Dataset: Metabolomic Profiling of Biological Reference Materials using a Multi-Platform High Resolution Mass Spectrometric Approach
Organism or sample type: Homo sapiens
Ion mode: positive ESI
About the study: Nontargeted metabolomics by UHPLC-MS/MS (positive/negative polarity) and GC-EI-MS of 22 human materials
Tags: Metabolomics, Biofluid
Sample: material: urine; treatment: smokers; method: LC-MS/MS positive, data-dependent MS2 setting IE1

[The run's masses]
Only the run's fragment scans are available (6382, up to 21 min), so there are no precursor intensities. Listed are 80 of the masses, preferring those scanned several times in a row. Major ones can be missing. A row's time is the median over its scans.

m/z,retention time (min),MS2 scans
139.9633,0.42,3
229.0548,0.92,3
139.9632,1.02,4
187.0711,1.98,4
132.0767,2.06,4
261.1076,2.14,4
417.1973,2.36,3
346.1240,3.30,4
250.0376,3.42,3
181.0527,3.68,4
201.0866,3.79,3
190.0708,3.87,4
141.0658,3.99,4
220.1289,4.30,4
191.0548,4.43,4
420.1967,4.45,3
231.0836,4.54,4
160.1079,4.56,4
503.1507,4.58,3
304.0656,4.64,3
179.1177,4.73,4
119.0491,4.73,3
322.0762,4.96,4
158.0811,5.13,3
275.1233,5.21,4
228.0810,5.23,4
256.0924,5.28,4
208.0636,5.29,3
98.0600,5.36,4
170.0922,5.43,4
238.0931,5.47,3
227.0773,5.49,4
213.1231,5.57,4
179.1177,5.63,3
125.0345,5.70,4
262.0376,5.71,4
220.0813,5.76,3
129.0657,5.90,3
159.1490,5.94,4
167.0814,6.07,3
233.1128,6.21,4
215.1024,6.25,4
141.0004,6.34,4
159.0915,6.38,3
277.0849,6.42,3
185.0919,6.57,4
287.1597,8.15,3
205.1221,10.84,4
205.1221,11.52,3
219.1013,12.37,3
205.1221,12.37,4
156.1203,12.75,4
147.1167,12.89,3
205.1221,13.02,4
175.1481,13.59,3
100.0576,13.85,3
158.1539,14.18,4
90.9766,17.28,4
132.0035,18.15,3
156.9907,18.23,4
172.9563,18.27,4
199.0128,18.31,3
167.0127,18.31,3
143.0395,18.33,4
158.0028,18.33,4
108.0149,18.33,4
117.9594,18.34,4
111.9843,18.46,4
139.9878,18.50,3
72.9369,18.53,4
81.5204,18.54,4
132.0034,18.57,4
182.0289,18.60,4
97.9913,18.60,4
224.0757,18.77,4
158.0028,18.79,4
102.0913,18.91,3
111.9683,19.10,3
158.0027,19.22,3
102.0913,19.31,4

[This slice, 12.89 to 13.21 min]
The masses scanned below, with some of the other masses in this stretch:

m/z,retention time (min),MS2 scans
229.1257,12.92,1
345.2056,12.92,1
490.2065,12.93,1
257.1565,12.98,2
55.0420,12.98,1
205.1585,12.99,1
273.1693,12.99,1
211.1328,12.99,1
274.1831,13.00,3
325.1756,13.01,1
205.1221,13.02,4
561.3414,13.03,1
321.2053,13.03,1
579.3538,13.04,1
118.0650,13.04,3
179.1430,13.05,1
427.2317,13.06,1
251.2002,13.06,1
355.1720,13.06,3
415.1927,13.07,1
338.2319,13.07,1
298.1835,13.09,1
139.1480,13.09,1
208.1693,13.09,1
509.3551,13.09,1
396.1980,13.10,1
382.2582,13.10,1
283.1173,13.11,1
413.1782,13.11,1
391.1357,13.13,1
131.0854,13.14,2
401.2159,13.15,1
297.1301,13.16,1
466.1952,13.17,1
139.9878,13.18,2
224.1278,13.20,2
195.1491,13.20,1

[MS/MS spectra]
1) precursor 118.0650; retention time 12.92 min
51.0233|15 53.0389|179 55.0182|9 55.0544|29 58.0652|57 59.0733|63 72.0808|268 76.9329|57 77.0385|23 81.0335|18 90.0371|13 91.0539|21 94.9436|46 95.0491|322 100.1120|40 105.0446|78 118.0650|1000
The ion is C8H8N+.

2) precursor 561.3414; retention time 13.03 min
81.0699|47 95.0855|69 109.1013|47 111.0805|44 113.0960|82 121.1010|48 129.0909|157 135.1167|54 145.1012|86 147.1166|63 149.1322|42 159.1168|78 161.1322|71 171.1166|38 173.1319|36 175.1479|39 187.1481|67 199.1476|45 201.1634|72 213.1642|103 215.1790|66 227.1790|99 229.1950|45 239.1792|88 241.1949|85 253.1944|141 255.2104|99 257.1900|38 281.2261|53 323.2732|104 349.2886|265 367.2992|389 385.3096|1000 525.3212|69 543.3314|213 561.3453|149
The ion is C32H49O8+. (p = 1.00). Likely class: Steroids and steroid derivatives.
Annotated peaks: 81.0699: C6H9+ | 95.0855: C7H11+ | 109.1013: C8H13+ | 111.0805: C7H11O+ | 113.0960: C7H13O+ | 121.1010: C9H13+ | 129.0909: C7H13O2+ | 135.1167: C10H15+ | 145.1012: C11H13+ | 147.1166: C11H15+ | 149.1322: C11H17+ | 159.1168: C12H15+ | 161.1322: C12H17+ | 187.1481: C14H19+ | 199.1476: C15H19+ | 201.1634: C15H21+ | 213.1642: C16H21+ | 215.1790: C16H23+ | 227.1790: C17H23+ | 229.1950: C17H25+ | 239.1792: C18H23+ | 241.1949: C18H25+ | 253.1944: C19H25+ | 255.2104: C19H27+ | 281.2261: C21H29+ | 323.2732: C24H35+ | 349.2886: C26H37+ | 367.2992: C26H39O+ | 385.3096: C26H41O2+ | 525.3212: C32H45O6+ | 543.3314: C32H47O7+ | 561.3453: precursor

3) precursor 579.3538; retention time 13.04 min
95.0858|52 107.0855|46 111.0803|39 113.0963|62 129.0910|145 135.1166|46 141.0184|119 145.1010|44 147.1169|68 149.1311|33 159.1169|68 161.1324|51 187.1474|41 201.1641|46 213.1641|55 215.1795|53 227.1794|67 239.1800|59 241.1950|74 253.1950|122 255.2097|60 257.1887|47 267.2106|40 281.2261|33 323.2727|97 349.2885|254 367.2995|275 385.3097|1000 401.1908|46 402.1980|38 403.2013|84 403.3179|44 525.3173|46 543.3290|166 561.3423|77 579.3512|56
The ion is C32H51O9+. (p = 0.94). Likely class: Steroids and steroid derivatives.
Annotated peaks: 95.0858: C7H11+ | 107.0855: C8H11+ | 113.0963: C7H13O+ | 129.0910: C7H13O2+ | 135.1166: C10H15+ | 141.0184: C6H5O4+ | 145.1010: C11H13+ | 147.1169: C11H15+ | 159.1169: C12H15+ | 161.1324: C12H17+ | 187.1474: C14H19+ | 201.1641: C15H21+ | 213.1641: C16H21+ | 215.1795: C16H23+ | 227.1794: C17H23+ | 239.1800: C18H23+ | 241.1950: C18H25+ | 253.1950: C19H25+ | 255.2097: C19H27+ | 323.2727: C24H35+ | 349.2885: C26H37+ | 367.2995: C26H39O+ | 385.3097: C26H41O2+ | 561.3423: C32H49O8+ | 579.3512: precursor

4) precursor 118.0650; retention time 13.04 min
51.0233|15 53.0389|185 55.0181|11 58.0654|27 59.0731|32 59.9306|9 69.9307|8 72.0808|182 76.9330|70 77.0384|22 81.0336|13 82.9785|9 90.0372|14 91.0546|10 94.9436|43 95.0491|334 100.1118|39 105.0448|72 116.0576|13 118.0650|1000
The ion is C8H8N+.

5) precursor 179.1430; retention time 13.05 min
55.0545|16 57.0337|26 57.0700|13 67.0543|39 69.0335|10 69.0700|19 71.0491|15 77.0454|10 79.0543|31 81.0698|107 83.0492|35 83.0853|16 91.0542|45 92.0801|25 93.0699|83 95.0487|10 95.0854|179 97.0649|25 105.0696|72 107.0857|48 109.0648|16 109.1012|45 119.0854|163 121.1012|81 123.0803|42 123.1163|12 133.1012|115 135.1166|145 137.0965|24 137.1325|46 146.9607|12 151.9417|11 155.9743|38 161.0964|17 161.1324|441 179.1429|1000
The ion is C12H19O+. (p = 1.00).
Annotated peaks: 57.0337: C3H5O+ | 67.0543: C5H7+ | 69.0700: C5H9+ | 79.0543: C6H7+ | 81.0698: C6H9+ | 83.0492: C5H7O+ | 91.0542: C7H7+ | 93.0699: C7H9+ | 95.0854: C7H11+ | 97.0649: C6H9O+ | 105.0696: C8H9+ | 107.0857: C8H11+ | 109.1012: C8H13+ | 119.0854: C9H11+ | 121.1012: C9H13+ | 123.0803: C8H11O+ | 133.1012: C10H13+ | 135.1166: C10H15+ | 137.0965: C9H13O+ | 137.1325: C10H17+ | 161.1324: C12H17+ | 179.1429: precursor

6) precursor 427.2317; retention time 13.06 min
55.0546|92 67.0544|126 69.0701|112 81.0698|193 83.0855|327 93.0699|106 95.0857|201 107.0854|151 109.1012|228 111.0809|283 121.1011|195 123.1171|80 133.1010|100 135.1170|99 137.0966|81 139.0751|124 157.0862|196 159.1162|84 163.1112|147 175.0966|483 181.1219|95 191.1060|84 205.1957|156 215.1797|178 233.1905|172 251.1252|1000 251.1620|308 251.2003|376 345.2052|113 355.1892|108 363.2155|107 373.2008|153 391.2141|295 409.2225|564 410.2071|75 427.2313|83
Best ion formula, uncertain: C22H35O8+. (p = 0.57).
Annotated peaks: 55.0546: C4H7+ | 67.0544: C5H7+ | 69.0701: C5H9+ | 81.0698: C6H9+ | 83.0855: C6H11+ | 93.0699: C7H9+ | 95.0857: C7H11+ | 107.0854: C8H11+ | 109.1012: C8H13+ | 111.0809: C7H11O+ | 121.1011: C9H13+ | 123.1171: C9H15+ | 133.1010: C10H13+ | 135.1170: C10H15+ | 137.0966: C9H13O+ | 139.0751: C8H11O2+ | 157.0862: C8H13O3+ | 159.1162: C12H15+ | 163.1112: C11H15O+ | 175.0966: C8H15O4+ | 181.1219: C11H17O2+ | 191.1060: C12H15O2+ | 205.1957: C15H25+ | 215.1797: C16H23+ | 233.1905: C16H25O+ | 251.2003: C16H27O2+ | 345.2052: C21H29O4+ | 355.1892: C22H27O4+ | 363.2155: C21H31O5+ | 373.2008: C22H29O5+ | 409.2225: C22H33O7+ | 427.2313: precursor

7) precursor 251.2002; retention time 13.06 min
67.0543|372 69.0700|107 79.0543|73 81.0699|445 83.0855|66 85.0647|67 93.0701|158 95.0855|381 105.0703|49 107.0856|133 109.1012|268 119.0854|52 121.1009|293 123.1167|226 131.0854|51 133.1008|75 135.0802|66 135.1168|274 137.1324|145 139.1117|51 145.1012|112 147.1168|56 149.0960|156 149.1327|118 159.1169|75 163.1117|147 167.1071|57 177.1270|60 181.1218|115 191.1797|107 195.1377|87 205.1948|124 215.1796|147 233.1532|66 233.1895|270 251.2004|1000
The ion is C16H27O2+. (p = 1.00). Likely class: Fatty Acyls.
Annotated peaks: 67.0543: C5H7+ | 69.0700: C5H9+ | 79.0543: C6H7+ | 81.0699: C6H9+ | 83.0855: C6H11+ | 85.0647: C5H9O+ | 93.0701: C7H9+ | 95.0855: C7H11+ | 105.0703: C8H9+ | 107.0856: C8H11+ | 109.1012: C8H13+ | 119.0854: C9H11+ | 121.1009: C9H13+ | 123.1167: C9H15+ | 131.0854: C10H11+ | 133.1008: C10H13+ | 135.0802: C9H11O+ | 135.1168: C10H15+ | 137.1324: C10H17+ | 139.1117: C9H15O+ | 147.1168: C11H15+ | 149.0960: C10H13O+ | 149.1327: C11H17+ | 163.1117: C11H15O+ | 167.1071: C10H15O2+ | 177.1270: C12H17O+ | 181.1218: C11H17O2+ | 191.1797: C14H23+ | 195.1377: C12H19O2+ | 205.1948: C15H25+ | 215.1796: C16H23+ | 233.1895: C16H25O+ | 251.2004: precursor

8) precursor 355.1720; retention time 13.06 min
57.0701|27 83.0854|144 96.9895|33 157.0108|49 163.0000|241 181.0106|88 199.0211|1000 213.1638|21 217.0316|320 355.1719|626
C16H28NaO7+; most likely C16H28O7 as [M+Na]+. No structure assigned. (p = 0.99).
Annotated peaks: 83.0854: C6H11+ | 157.0108: C4H6NaO5+ | 181.0106: C6H6NaO5+ | 199.0211: C6H8NaO6+ | 217.0316: C6H10NaO7+ | 355.1719: precursor
Structure candidates for C16H28O7 [M+Na]+, most likely first: CC1CCC(C(C)C)C(OC2OC(C(=O)O)C(O)C(O)C2O)C1, p=42% | none of these, p=58%

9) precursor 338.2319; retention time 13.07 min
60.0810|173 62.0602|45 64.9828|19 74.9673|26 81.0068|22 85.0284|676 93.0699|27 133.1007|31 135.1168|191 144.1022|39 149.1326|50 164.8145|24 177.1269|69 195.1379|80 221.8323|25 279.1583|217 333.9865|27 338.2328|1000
Level 3: CAR 12:3 | C19H31NO4 | [M+H]+.
Annotated peaks: 60.0810: C3H10N+ | 62.0602: C2H8NO+ | 85.0284: C4H5O2+ | 133.1007: C10H13+ | 135.1168: C10H15+ | 144.1022: C7H14NO2+ | 149.1326: C11H17+ | 177.1269: C12H17O+ | 195.1379: C12H19O2+ | 279.1583: C16H23O4+ | 338.2328: precursor

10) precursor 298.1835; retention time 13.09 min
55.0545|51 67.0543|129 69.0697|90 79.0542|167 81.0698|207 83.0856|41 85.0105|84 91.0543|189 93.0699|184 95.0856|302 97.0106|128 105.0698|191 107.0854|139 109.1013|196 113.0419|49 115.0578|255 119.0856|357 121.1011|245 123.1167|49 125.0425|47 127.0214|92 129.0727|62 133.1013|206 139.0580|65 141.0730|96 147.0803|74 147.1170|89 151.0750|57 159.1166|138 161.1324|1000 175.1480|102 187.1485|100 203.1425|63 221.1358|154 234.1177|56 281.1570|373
Best ion formula, uncertain: C16H28NO2S+. Another ion of the same compound would help confirm this. (p = 0.65).
Annotated peaks: 55.0545: C4H7+ | 67.0543: C5H7+ | 69.0697: C5H9+ | 79.0542: C6H7+ | 81.0698: C6H9+ | 83.0856: C6H11+ | 85.0105: C4H5S+ | 91.0543: C7H7+ | 93.0699: C7H9+ | 95.0856: C7H11+ | 97.0106: C5H5S+ | 105.0698: C8H9+ | 107.0854: C8H11+ | 109.1013: C8H13+ | 113.0419: C6H9S+ | 115.0578: C6H11S+ | 119.0856: C9H11+ | 121.1011: C9H13+ | 123.1167: C9H15+ | 125.0425: C7H9S+ | 127.0214: C6H7OS+ | 129.0727: C7H13S+ | 133.1013: C10H13+ | 139.0580: C8H11S+ | 141.0730: C8H13S+ | 147.0803: C10H11O+ | 147.1170: C11H15+ | 151.0750: C9H11O2+ | 159.1166: C12H15+ | 161.1324: C12H17+ | 175.1480: C13H19+ | 187.1485: C14H19+ | 203.1425: C14H19O+ | 281.1570: C16H25O2S+

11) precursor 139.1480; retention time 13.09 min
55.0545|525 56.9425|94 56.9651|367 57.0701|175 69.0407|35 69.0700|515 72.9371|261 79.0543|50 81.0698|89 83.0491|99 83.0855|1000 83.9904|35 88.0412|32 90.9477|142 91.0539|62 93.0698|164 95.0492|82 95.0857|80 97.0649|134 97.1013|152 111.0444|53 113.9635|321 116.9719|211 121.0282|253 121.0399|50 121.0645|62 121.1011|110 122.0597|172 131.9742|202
The ion is C10H19+. (p = 1.00).
Annotated peaks: 55.0545: C4H7+ | 57.0701: C4H9+ | 69.0700: C5H9+ | 81.0698: C6H9+ | 83.0855: C6H11+ | 95.0857: C7H11+ | 97.1013: C7H13+
Structure candidates for C10H20O [M+H-H2O]+, most likely first: 2,7-dimethyloct-6-en-2-ol, CC(C)=CCCCC(C)(C)O, p=18% | Menthol(-), CC1CCC(C(C)C)C(O)C1, p=13% | Dihydromyrcenol, C=CC(C)CCCC(C)(C)O, p=4% | 2-methylnon-6-en-2-ol, CCC=CCCCC(C)(C)O, p=4% | none of these, p=61%

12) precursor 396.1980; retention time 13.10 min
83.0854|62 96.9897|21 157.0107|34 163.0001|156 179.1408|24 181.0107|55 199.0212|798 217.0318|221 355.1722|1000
Best ion formula, uncertain: C18H31NNaO7+. Another ion of the same compound would help confirm this. (p = 0.87).
Annotated peaks: 83.0854: C6H11+ | 163.0001: C6H4NaO4+ | 181.0107: C6H6NaO5+ | 199.0212: C6H8NaO6+ | 217.0318: C6H10NaO7+ | 355.1722: C16H28NaO7+

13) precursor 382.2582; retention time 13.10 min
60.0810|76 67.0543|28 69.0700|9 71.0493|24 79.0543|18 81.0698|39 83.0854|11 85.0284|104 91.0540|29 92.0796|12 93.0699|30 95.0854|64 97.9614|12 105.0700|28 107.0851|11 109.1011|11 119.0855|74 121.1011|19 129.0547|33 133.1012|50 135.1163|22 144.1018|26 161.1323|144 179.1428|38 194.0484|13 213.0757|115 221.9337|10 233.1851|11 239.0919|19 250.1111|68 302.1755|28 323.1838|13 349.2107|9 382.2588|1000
acylcarnitine; CAR 14:3;O; C21H35NO5; [M+H]+.
Annotated peaks: 60.0810: C3H10N+ | 67.0543: C5H7+ | 69.0700: C5H9+ | 71.0493: C4H7O+ | 79.0543: C6H7+ | 81.0698: C6H9+ | 83.0854: C6H11+ | 85.0284: C4H5O2+ | 91.0540: C7H7+ | 93.0699: C7H9+ | 95.0854: C7H11+ | 105.0700: C8H9+ | 107.0851: C8H11+ | 109.1011: C8H13+ | 119.0855: C9H11+ | 121.1011: C9H13+ | 129.0547: C6H9O3+ | 133.1012: C10H13+ | 135.1163: C10H15+ | 144.1018: C7H14NO2+ | 161.1323: C12H17+ | 179.1428: C12H19O+ | 213.0757: C10H13O5+ | 239.0919: C12H15O5+ | 302.1755: C18H24NO3+ | 382.2588: precursor

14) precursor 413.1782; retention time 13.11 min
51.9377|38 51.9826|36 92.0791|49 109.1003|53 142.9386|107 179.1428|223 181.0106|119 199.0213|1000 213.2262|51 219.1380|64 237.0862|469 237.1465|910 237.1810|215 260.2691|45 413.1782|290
C18H30NaO9+; most likely C18H30O9 as [M+Na]+. No structure assigned. (p = 0.94).
Annotated peaks: 109.1003: C8H13+ | 179.1428: C12H19O+ | 181.0106: C6H6NaO5+ | 199.0213: C6H8NaO6+ | 219.1380: C14H19O2+ | 237.1465: C12H22NaO3+ | 413.1782: precursor

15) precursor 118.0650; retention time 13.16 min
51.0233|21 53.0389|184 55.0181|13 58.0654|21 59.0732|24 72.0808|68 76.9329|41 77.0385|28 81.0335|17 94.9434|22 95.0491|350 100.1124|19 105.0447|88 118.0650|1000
The ion is C8H8N+.

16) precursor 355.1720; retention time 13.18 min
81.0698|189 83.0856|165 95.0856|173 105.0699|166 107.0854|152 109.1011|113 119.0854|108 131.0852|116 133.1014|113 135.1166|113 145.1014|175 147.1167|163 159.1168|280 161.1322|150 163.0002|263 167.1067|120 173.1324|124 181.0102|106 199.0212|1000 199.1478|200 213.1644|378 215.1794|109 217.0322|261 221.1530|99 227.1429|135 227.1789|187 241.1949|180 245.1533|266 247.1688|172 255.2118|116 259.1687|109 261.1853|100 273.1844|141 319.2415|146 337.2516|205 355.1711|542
C16H28NaO7+; most likely C16H28O7 as [M+Na]+. No structure assigned. (p = 0.93). Likely class: Organooxygen compounds. A better scan would help confirm this.
Annotated peaks: 81.0698: C6H9+ | 83.0856: C6H11+ | 95.0856: C7H11+ | 105.0699: C8H9+ | 107.0854: C8H11+ | 109.1011: C8H13+ | 119.0854: C9H11+ | 131.0852: C10H11+ | 133.1014: C10H13+ | 135.1166: C10H15+ | 145.1014: C11H13+ | 147.1167: C11H15+ | 159.1168: C12H15+ | 161.1322: C12H17+ | 167.1067: C10H15O2+ | 173.1324: C13H17+ | 181.0102: C6H6NaO5+ | 199.0212: C6H8NaO6+ | 199.1478: C15H19+ | 217.0322: C6H10NaO7+ | 221.1530: C14H21O2+ | 355.1711: precursor
Structure candidates for C16H28O7 [M+Na]+, most likely first: CC1CCC(C(C)C)C(OC2OC(C(=O)O)C(O)C(O)C2O)C1, p=37% | none of these, p=63%

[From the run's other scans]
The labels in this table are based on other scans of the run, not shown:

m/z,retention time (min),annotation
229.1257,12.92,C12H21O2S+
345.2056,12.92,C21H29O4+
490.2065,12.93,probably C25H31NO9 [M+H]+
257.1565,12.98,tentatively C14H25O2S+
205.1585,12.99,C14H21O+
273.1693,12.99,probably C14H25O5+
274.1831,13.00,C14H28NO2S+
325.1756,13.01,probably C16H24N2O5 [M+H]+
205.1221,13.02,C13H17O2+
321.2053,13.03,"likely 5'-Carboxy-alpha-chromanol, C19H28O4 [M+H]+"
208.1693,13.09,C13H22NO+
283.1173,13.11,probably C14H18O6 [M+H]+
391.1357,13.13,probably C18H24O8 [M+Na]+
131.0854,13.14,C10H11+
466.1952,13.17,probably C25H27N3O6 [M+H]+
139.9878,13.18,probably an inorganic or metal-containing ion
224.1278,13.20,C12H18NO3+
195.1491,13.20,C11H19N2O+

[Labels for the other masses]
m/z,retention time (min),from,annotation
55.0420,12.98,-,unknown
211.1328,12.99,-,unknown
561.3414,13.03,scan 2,C32H49O8+
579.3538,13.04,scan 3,C32H51O9+
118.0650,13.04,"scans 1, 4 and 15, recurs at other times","probably C8H8N+ (perhaps background, or a peak's tail)"
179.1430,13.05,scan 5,C12H19O+
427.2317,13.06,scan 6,tentatively C22H35O8+
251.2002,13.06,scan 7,C16H27O2+
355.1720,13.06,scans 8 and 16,probably C16H28O7 [M+Na]+
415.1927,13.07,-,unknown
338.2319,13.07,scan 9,"CAR 12:3, C19H31NO4 [M+H]+"
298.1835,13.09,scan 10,tentatively C16H28NO2S+
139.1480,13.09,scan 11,C10H19+
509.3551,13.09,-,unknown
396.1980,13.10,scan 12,tentatively C18H31NNaO7+
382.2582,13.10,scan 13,"CAR 14:3;O, C21H35NO5 [M+H]+"
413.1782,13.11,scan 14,probably C18H30O9 [M+Na]+
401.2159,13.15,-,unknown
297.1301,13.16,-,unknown